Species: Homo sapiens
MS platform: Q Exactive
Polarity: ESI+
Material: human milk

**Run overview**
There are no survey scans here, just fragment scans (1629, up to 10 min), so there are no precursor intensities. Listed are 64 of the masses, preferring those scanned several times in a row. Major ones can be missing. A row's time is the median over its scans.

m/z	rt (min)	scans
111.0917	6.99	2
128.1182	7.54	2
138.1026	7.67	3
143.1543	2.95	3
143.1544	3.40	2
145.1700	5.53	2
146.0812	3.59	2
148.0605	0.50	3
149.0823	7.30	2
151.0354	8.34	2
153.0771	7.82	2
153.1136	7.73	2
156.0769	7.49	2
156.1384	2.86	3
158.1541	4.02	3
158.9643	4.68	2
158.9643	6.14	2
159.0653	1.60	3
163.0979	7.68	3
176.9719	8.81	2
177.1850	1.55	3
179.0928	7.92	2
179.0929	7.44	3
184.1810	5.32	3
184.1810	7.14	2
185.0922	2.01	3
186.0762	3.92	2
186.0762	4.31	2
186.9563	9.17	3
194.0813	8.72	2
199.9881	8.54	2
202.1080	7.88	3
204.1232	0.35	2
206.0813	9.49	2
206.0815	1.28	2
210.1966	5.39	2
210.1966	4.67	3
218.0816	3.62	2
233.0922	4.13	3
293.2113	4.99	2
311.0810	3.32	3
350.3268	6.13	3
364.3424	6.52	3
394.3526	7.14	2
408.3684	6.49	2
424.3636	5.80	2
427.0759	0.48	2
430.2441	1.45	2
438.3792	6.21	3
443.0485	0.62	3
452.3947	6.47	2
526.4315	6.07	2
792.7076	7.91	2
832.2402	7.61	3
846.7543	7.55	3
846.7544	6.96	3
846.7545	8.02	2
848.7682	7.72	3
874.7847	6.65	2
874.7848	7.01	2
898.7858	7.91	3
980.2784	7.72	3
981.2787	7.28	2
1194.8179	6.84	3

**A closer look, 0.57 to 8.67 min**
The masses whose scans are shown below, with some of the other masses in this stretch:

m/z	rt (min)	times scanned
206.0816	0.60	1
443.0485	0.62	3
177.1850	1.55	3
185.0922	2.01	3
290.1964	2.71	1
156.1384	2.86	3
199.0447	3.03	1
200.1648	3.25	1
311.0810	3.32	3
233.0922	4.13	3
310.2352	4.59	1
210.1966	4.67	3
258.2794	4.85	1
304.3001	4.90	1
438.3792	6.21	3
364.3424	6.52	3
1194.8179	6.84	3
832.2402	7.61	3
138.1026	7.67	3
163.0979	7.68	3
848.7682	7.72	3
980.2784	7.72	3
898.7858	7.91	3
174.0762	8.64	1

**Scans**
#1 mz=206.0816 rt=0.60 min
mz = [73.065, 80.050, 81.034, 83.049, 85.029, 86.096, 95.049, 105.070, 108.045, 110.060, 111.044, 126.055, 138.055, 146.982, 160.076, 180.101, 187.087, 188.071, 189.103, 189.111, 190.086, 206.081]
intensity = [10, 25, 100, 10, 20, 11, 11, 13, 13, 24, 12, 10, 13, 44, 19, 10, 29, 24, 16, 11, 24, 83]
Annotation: Neutral losses: H2O to 188.071, CH2O2 to 160.076. By mass alone: 138.055 C7H8NO2+, 126.055 C6H8NO2+, 111.044 C6H7O2+, 110.060 C6H8NO+, 108.045 C6H6NO+, 105.070 C8H9+, 95.049 C6H7O+, 85.029 C4H5O2+, 83.049 C5H7O+, 81.034 C5H5O+, 80.050 C5H6N+, 73.065 C4H9O+.

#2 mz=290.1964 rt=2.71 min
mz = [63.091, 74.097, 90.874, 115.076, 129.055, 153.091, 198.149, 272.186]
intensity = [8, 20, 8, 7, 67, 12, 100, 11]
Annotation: Ion C14H28NO5+, likely [M+H]+ of C14H27NO5; structure open.
Annotated peaks:
- 74.097 C4H12N+
- 115.076 C6H11O2+
- 129.055 C6H9O3+
- 153.091 C9H13O2+
- 198.149 C11H20NO2+ (loss of C3H8O3)
- 272.186 C14H26NO4+ (loss of H2O)

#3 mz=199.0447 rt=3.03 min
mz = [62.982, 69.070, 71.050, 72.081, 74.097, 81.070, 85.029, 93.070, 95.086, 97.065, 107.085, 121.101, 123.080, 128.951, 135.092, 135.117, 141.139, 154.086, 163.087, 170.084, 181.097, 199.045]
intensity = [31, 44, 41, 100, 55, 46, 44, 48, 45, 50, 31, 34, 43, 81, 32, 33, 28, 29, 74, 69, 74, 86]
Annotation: By mass alone: 71.050 C4H7O+.

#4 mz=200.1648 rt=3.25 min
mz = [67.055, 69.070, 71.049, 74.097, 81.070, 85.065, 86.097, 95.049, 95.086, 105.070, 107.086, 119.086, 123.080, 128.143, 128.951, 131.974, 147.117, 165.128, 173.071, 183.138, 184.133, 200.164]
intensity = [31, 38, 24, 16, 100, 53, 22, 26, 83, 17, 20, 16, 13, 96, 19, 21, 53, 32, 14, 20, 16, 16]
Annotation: Ion formula C11H22NO2+; adduct and structure open.
Annotated peaks:
- 67.055 C5H7+
- 69.070 C5H9+
- 71.049 C4H7O+
- 81.070 C6H9+
- 85.065 C5H9O+
- 95.049 C6H7O+
- 95.086 C7H11+
- 105.070 C8H9+
- 107.086 C8H11+
- 119.086 C9H11+
- 123.080 C8H11O+
- 147.117 C11H15+ (loss of 2 H2O + NH3)
- 165.128 C11H17O+ (loss of H2O + NH3)
- 183.138 C11H19O2+ (loss of NH3)
- 184.133 C10H18NO2+ (loss of CH4)
- 200.164 precursor

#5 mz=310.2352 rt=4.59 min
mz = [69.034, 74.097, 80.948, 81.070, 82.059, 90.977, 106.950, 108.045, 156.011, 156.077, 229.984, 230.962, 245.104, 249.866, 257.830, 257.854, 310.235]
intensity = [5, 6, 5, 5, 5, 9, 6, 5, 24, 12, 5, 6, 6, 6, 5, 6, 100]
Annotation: Ion formula C16H33NNaO3+; adduct and structure open. Another ion of the same compound would help confirm this.

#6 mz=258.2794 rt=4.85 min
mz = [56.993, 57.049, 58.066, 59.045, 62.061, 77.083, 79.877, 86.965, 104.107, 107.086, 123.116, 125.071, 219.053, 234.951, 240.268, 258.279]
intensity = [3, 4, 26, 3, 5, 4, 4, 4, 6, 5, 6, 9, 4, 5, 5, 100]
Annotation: Ion formula C16H36NO+; adduct and structure open.
Annotated peaks:
- 58.066 C3H8N+
- 62.061 C2H8NO+
- 104.107 C5H14NO+
- 123.116 C9H15+
- 240.268 C16H34N+ (loss of H2O)
- 258.279 precursor

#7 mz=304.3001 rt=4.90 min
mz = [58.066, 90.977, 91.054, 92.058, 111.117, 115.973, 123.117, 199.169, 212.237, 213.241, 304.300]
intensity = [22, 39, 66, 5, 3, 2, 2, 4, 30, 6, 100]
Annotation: [M]+ of C21H38N: Benzododecinium, CCCCCCCCCCCC[N+](C)(C)Cc1ccccc1, or an isomer much like it. Class: Benzene and substituted derivatives.
Annotated peaks:
- 58.066 C3H8N+
- 91.054 C7H7+
- 111.117 C8H15+
- 212.237 C14H30N+ (loss of C7H8)
- 304.300 precursor

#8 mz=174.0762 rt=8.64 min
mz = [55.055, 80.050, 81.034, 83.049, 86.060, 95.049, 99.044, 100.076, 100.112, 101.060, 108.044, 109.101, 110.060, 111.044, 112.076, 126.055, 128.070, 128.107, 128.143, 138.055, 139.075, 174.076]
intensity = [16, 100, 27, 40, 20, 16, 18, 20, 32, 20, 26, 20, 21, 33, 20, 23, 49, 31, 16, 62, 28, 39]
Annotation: Ion formula C7H12NO4+; adduct and structure open.
Annotated peaks:
- 55.055 C4H7+
- 80.050 C5H6N+ (loss of C2H6O4)
- 81.034 C5H5O+ (loss of C2H7NO3)
- 83.049 C5H7O+ (loss of C2H5NO3)
- 86.060 C4H8NO+ (loss of C3H4O3)
- 95.049 C6H7O+ (loss of CH5NO3)
- 99.044 C5H7O2+ (loss of C2H5NO2)
- 100.076 C5H10NO+ (loss of C2H2O3)
- 101.060 C5H9O2+ (loss of C2H3NO2)
- 108.044 C6H6NO+
- 110.060 C6H8NO+ (loss of CH2O2 + H2O)
- 111.044 C6H7O2+ (loss of CH5NO2)
- 112.076 C6H10NO+ (loss of CH2O3)
- 126.055 C6H8NO2+ (loss of CH4O2)
- 128.070 C6H10NO2+ (loss of CH2O2)
- 138.055 C7H8NO2+ (loss of 2 H2O)
- 174.076 precursor

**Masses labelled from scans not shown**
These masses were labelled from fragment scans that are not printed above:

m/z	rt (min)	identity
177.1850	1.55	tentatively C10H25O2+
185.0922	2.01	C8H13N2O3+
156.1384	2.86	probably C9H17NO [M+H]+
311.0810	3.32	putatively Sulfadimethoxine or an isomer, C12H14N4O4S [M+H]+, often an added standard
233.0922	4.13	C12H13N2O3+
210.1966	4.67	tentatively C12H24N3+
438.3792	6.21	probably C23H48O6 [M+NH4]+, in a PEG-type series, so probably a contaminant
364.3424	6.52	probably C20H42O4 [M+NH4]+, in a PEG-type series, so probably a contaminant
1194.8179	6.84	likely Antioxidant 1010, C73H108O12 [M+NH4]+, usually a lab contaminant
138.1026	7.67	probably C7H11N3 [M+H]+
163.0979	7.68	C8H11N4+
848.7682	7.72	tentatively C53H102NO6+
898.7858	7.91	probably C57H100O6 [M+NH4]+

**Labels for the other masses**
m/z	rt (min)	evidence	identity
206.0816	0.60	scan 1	unknown
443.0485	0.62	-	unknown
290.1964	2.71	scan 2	probably C14H27NO5 [M+H]+
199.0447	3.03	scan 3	unknown
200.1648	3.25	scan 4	C11H22NO2+
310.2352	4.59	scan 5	probably C16H33NNaO3+
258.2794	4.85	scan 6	C16H36NO+
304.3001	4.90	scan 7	Benzododecinium or an isomer, C21H38N [M]+, usually a lab contaminant
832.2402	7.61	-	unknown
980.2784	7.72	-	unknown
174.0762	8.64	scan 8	C7H12NO4+